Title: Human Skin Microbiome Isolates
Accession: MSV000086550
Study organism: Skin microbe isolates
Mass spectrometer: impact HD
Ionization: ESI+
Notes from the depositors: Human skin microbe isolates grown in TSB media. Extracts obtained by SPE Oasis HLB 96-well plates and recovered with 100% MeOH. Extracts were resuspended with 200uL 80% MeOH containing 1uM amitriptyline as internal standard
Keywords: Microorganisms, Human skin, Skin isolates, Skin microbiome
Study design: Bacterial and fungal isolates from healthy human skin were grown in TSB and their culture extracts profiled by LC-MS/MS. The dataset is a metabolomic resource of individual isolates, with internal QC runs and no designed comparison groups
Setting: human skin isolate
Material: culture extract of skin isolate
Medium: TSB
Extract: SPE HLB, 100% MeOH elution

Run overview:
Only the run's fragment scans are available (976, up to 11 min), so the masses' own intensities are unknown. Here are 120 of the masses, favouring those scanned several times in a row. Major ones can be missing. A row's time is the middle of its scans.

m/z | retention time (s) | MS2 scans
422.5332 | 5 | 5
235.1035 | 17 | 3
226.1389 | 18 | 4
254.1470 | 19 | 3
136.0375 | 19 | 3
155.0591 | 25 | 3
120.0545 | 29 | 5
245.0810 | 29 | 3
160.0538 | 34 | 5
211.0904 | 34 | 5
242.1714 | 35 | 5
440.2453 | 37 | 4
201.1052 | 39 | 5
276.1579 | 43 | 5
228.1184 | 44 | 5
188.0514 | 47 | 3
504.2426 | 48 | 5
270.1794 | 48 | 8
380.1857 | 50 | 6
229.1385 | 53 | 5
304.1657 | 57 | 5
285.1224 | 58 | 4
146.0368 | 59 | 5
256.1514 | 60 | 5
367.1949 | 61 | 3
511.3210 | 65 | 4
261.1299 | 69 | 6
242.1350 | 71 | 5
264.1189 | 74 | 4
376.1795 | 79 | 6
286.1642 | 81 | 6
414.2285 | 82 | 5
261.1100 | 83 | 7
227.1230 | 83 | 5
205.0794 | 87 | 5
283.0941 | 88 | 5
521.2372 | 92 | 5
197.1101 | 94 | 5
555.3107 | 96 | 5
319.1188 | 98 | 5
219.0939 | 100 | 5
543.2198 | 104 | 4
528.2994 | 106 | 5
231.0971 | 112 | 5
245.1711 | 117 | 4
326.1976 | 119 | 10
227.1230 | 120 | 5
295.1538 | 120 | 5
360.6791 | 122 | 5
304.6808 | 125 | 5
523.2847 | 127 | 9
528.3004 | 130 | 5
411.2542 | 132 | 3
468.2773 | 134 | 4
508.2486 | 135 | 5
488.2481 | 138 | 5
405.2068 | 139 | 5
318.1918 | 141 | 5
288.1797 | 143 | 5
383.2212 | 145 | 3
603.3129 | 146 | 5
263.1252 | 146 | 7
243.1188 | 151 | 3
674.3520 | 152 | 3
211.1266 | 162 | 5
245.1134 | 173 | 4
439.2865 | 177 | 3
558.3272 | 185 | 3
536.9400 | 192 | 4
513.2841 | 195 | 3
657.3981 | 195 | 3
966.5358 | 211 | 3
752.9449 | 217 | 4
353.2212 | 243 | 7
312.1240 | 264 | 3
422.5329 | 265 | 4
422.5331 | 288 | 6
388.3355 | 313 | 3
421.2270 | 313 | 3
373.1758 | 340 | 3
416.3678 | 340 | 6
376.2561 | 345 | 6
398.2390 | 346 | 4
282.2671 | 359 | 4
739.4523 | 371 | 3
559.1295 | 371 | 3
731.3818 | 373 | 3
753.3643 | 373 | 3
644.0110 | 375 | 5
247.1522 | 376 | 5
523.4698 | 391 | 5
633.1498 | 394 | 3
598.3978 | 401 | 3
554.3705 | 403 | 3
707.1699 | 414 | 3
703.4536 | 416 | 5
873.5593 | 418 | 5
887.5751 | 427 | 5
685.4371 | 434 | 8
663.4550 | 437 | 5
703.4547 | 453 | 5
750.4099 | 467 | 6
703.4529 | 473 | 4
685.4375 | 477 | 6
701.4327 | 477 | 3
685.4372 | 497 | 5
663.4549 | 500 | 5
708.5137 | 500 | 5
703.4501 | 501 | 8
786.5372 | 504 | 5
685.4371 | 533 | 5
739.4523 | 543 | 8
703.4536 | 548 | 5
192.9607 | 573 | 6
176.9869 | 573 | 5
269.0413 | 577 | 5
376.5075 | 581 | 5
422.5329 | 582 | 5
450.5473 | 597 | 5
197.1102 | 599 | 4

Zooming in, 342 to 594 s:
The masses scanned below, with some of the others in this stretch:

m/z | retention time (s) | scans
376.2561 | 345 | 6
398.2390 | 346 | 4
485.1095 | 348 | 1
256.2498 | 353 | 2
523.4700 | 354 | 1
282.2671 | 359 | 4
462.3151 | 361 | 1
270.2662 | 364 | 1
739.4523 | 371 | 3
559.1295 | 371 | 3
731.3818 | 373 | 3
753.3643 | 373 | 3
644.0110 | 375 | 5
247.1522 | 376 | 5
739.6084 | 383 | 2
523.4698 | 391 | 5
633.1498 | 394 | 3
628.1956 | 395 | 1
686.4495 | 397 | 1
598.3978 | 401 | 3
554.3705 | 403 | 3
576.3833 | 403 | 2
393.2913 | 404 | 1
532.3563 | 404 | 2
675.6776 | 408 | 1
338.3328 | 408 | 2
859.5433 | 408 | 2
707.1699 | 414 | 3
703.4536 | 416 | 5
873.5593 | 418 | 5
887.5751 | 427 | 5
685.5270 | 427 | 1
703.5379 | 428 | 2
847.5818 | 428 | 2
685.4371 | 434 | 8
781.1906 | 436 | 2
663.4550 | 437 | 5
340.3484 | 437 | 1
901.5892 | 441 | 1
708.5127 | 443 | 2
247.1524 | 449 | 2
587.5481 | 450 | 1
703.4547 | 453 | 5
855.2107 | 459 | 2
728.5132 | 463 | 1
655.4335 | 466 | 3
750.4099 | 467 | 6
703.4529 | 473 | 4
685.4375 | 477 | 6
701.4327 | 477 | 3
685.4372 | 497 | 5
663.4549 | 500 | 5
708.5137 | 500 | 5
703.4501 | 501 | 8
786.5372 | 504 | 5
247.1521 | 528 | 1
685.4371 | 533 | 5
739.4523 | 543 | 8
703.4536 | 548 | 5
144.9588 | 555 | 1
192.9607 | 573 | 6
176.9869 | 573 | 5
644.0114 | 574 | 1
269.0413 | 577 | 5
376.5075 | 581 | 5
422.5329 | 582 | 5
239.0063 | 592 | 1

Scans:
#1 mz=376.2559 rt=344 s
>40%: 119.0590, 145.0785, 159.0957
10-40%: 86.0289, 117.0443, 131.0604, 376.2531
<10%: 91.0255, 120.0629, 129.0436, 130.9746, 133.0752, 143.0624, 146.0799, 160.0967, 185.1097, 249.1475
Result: Fragments with one fitting formula: 131.0604 C8H7N2+, 117.0443 C7H5N2+.

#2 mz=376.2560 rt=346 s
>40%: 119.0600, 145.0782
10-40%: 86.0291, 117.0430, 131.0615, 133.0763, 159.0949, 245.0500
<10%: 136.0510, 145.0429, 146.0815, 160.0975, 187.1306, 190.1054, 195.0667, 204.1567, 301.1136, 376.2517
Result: Fragments with one fitting formula: 133.0763 C8H9N2+, 119.0600 C7H7N2+.

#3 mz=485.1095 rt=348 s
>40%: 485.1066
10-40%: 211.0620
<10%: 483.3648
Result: Likely siloxane background ion. This scan alone may not settle the call.

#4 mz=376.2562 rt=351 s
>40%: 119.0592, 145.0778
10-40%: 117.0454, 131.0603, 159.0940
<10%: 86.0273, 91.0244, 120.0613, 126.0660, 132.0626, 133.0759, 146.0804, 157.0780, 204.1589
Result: Fragments with one fitting formula: 133.0759 C8H9N2+, 131.0603 C8H7N2+, 126.0660 C5H8N3O+.

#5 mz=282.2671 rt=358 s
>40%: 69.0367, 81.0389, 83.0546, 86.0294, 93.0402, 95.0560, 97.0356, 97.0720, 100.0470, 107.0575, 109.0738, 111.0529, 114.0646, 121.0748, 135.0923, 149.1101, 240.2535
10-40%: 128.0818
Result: Unknown.

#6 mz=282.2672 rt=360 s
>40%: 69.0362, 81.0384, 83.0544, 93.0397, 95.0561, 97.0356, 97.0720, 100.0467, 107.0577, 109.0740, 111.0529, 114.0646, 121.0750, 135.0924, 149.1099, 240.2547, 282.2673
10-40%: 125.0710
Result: Unassigned.

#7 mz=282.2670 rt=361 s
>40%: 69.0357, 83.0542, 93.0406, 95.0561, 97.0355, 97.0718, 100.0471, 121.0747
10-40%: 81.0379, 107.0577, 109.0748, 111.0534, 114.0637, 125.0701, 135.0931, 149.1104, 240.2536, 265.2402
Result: Mass differences fit NH3 to 265.2402.

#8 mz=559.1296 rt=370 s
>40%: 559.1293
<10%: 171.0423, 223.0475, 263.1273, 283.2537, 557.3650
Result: Best ion formula, uncertain: C26H25ClN6NaO3S+. This scan alone may not settle the call.

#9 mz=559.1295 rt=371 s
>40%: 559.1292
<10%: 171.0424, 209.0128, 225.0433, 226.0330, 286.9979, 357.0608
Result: Best ion formula, uncertain: C26H25ClN6NaO3S+. This scan alone may not settle the call.
Chance of each structure for C26H25ClN6O3S [M+Na]+:
  N#CCCN(C1CCCC1)S(=O)(=O)c1ccc(Nc2ncc3c(n2)-c2ccc(Cl)cc2NC(=O)C3)cc1: 0.08
  [C-]#[N+]CCN(C1CCCC1)S(=O)(=O)c1ccc(Nc2ncc3c(n2)-c2ccc(Cl)cc2NC(=O)C3)cc1: 0.03
  other: 0.89

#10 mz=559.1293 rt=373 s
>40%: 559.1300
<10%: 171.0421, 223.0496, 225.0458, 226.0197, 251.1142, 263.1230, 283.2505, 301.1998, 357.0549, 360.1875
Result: Best ion formula, uncertain: C26H25ClN6NaO3S+. This scan alone may not settle the call.
Chance of each structure for C26H25ClN6O3S [M+Na]+:
  N#CCCN(C1CCCC1)S(=O)(=O)c1ccc(Nc2ncc3c(n2)-c2ccc(Cl)cc2NC(=O)C3)cc1: 0.08
  [C-]#[N+]CCN(C1CCCC1)S(=O)(=O)c1ccc(Nc2ncc3c(n2)-c2ccc(Cl)cc2NC(=O)C3)cc1: 0.03
  other: 0.89

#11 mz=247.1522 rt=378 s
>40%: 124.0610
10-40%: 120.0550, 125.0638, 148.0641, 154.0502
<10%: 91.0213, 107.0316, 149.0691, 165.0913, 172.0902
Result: Not annotated.

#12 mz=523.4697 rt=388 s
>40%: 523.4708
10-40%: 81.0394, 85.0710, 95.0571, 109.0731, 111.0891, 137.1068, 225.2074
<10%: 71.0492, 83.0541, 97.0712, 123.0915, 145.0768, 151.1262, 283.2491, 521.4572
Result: Fragments with one fitting formula: 137.1068 C8H13N2+, 123.0915 C7H11N2+, 71.0492 C4H7O+.

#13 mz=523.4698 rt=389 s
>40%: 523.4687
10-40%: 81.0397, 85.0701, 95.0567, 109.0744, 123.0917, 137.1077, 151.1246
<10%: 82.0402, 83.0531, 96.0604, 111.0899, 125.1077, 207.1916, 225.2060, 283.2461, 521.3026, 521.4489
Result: Fragments with one fitting formula: 137.1077 C8H13N2+, 125.1077 C7H13N2+, 123.0917 C7H11N2+, 82.0402 C3H4N3+.

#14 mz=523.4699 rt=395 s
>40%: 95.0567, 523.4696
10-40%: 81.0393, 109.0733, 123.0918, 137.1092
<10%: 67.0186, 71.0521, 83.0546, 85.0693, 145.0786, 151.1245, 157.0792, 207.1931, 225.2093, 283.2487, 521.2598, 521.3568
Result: Fragments with one fitting formula: 123.0918 C7H11N2+.

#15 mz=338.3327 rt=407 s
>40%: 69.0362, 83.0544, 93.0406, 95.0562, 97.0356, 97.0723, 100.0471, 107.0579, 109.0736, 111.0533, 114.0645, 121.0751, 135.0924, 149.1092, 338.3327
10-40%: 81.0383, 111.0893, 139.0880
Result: No confident match or formula.

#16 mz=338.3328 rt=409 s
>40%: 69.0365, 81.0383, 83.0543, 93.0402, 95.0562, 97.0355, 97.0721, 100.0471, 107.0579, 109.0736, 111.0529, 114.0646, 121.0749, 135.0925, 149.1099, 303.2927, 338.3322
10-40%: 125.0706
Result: Fragments with one fitting formula: 125.0706 C6H9N2O+.

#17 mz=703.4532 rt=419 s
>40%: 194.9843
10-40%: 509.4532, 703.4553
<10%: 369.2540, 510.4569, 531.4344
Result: Best ion formula, uncertain: C35H69NaO10P+.

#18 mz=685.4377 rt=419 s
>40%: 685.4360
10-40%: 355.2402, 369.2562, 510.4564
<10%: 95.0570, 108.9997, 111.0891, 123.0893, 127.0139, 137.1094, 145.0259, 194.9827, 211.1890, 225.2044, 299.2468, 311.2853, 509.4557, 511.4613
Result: Ion formula C42H63NaO4P+; adduct and structure open. This ion alone may not settle the call.

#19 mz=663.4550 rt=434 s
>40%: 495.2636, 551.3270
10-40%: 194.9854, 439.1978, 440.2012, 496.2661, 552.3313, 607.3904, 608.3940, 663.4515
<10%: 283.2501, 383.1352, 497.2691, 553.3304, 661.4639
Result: Tris(2,4-di-tert-butylphenyl)phosphate, C42H63O4P, [M+H]+, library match (level 2). SMILES CC(C)(C)c1ccc(OP(=O)(Oc2ccc(C(C)(C)C)cc2C(C)(C)C)Oc2ccc(C(C)(C)C)cc2C(C)(C)C)c(C(C)(C)C)c1. (Organic acids and derivatives / Organic phosphoric acids and derivatives)

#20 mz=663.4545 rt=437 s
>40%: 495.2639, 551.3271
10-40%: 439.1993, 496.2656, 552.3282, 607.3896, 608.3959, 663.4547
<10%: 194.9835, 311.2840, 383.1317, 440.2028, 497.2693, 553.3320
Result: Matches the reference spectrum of Tris(2,4-di-tert-butylphenyl)phosphate. Formula C42H63O4P, ion [M+H]+, structure CC(C)(C)c1ccc(OP(=O)(Oc2ccc(C(C)(C)C)cc2C(C)(C)C)Oc2ccc(C(C)(C)C)cc2C(C)(C)C)c(C(C)(C)C)c1. Isomers are not excluded. (Organic acids and derivatives > Organic phosphoric acids and derivatives)

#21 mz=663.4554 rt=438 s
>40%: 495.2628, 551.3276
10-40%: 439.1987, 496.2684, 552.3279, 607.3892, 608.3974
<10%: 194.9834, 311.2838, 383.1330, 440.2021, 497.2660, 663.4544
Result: [M+H]+ of Tris(2,4-di-tert-butylphenyl)phosphate (C42H63O4P); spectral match. CC(C)(C)c1ccc(OP(=O)(Oc2ccc(C(C)(C)C)cc2C(C)(C)C)Oc2ccc(C(C)(C)C)cc2C(C)(C)C)c(C(C)(C)C)c1. Class: Organic phosphoric acids and derivatives.

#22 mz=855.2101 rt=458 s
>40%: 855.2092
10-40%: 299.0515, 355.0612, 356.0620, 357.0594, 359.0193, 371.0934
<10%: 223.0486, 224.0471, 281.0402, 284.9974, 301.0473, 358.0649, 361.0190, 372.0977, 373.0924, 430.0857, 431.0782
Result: Best ion formula, uncertain: C42H40NaO18+. This scan alone may not settle the call.

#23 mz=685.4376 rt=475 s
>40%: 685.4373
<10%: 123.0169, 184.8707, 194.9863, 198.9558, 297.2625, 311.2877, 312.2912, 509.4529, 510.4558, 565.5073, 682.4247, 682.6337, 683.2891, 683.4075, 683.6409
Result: Ion formula C42H63NaO4P+; adduct and structure open. This ion alone may not settle the call.

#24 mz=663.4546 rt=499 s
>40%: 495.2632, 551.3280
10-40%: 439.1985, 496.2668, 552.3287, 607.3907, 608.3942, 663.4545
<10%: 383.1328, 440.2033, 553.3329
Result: Tris(2,4-di-tert-butylphenyl)phosphate, C42H63O4P, [M+H]+, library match (level 2). SMILES CC(C)(C)c1ccc(OP(=O)(Oc2ccc(C(C)(C)C)cc2C(C)(C)C)Oc2ccc(C(C)(C)C)cc2C(C)(C)C)c(C(C)(C)C)c1. Belongs to Organic acids and derivatives > Organic phosphoric acids and derivatives.

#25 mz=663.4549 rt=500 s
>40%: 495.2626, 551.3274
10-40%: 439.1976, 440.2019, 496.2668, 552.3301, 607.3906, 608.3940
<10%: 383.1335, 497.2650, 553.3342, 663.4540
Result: [M+H]+, C42H63O4P, CC(C)(C)c1ccc(OP(=O)(Oc2ccc(C(C)(C)C)cc2C(C)(C)C)Oc2ccc(C(C)(C)C)cc2C(C)(C)C)c(C(C)(C)C)c1, Tris(2,4-di-tert-butylphenyl)phosphate [level 2]. Compound class: Organic acids and derivatives / Organic phosphoric acids and derivatives.

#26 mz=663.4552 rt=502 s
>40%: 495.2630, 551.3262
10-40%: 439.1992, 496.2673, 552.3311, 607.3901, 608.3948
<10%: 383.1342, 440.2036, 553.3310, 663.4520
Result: Ion formula C42H64O4P+; adduct and structure open. This scan alone may not settle the call.

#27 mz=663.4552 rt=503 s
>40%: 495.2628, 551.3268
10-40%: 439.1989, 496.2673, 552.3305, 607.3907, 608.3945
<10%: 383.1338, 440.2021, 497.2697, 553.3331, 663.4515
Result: [M+H]+ of Tris(2,4-di-tert-butylphenyl)phosphate (C42H63O4P); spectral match. CC(C)(C)c1ccc(OP(=O)(Oc2ccc(C(C)(C)C)cc2C(C)(C)C)Oc2ccc(C(C)(C)C)cc2C(C)(C)C)c(C(C)(C)C)c1. (Organic phosphoric acids and derivatives)

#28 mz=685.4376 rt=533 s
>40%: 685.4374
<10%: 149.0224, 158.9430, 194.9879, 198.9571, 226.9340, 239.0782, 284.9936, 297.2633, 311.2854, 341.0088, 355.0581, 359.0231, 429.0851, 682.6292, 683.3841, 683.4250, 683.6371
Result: Ion formula C42H63NaO4P+; adduct and structure open. This ion alone may not settle the call.

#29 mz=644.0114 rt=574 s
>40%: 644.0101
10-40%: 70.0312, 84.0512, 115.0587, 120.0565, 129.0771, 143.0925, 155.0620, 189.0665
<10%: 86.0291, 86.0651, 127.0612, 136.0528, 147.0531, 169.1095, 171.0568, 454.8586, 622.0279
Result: Likely inorganic or metal-containing ion. This scan alone may not settle the call.

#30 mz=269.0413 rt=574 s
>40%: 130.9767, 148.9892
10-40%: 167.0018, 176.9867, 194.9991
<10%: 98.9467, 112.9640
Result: Likely inorganic or metal-containing ion.

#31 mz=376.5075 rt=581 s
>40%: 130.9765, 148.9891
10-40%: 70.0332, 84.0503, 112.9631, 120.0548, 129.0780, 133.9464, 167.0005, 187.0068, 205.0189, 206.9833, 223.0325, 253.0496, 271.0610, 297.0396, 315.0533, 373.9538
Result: Likely inorganic or metal-containing ion. This scan alone may not settle the call.

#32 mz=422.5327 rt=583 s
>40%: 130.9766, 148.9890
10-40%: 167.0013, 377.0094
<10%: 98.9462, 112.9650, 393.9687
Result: Likely inorganic or metal-containing ion.

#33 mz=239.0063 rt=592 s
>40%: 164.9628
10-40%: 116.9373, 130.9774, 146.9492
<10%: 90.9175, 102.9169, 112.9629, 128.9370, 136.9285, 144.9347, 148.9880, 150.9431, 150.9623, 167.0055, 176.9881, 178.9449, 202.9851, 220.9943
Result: Likely inorganic or metal-containing ion.

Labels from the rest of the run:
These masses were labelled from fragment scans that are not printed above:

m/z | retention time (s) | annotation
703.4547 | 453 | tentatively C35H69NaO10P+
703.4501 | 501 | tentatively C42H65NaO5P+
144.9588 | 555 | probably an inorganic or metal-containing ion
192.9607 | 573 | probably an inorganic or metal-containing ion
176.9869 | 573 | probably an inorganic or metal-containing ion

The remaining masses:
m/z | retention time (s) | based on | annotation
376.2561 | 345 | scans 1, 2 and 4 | no label
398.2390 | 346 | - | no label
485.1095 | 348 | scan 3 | probably a siloxane background ion
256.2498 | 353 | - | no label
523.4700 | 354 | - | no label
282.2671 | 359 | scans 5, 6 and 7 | no label
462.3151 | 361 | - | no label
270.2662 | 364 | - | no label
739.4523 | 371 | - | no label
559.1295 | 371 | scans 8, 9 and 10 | tentatively C26H25ClN6NaO3S+
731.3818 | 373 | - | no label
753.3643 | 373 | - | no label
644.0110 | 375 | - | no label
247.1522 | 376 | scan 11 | no label
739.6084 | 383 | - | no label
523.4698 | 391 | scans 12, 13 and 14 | no label
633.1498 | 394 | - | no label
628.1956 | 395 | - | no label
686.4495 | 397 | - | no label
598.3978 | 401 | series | probably an ethoxylated polymer, one of a series with steps of C2H4O
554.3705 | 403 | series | probably an ethoxylated polymer, one of a series with steps of C2H4O
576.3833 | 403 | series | probably an ethoxylated polymer, one of a series with steps of C2H4O
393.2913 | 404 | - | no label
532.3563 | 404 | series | probably an ethoxylated polymer, one of a series with steps of C2H4O
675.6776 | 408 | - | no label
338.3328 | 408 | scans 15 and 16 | no label
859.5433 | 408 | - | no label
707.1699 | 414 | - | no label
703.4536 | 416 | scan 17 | tentatively C35H69NaO10P+
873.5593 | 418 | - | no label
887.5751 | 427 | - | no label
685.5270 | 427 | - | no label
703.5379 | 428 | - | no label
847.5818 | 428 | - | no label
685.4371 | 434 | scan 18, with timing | probably [M+Na]+ of the molecule that gives 663.4550 (putatively Tris(2,4-di-tert-butylphenyl)phosphate), usually a lab contaminant
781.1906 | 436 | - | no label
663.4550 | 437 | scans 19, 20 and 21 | putatively Tris(2,4-di-tert-butylphenyl)phosphate, C42H63O4P [M+H]+, usually a lab contaminant
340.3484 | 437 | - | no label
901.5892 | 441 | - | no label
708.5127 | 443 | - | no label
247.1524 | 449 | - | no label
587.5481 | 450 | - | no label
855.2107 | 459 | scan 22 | tentatively C42H40NaO18+
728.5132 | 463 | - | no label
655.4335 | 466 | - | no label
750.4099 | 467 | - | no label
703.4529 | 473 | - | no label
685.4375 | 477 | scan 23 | probably C42H63NaO4P+
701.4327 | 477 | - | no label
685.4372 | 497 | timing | probably [M+Na]+ of the molecule that gives 663.4549 (putatively Tris(2,4-di-tert-butylphenyl)phosphate), usually a lab contaminant
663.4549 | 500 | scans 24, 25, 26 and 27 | putatively Tris(2,4-di-tert-butylphenyl)phosphate, C42H63O4P [M+H]+, usually a lab contaminant
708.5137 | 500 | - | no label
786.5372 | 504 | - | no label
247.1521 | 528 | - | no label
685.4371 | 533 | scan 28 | probably C42H63NaO4P+
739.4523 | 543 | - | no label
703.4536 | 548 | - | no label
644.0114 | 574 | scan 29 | probably an inorganic or metal-containing ion
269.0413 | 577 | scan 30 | probably an inorganic or metal-containing ion
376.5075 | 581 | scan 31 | probably an inorganic or metal-containing ion
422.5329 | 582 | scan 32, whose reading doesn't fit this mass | no label
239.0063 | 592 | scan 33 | probably an inorganic or metal-containing ion

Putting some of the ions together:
- At 437 s, 2 masses probably come from one molecule, putatively Tris(2,4-di-tert-butylphenyl)phosphate (C42H63O4P), usually a lab contaminant: 663.4550 [M+H]+ and 685.4371 [M+Na]+.
- At 500 s, 2 masses probably come from one molecule, putatively Tris(2,4-di-tert-butylphenyl)phosphate (C42H63O4P), usually a lab contaminant: 663.4549 [M+H]+ and 685.4372 [M+Na]+.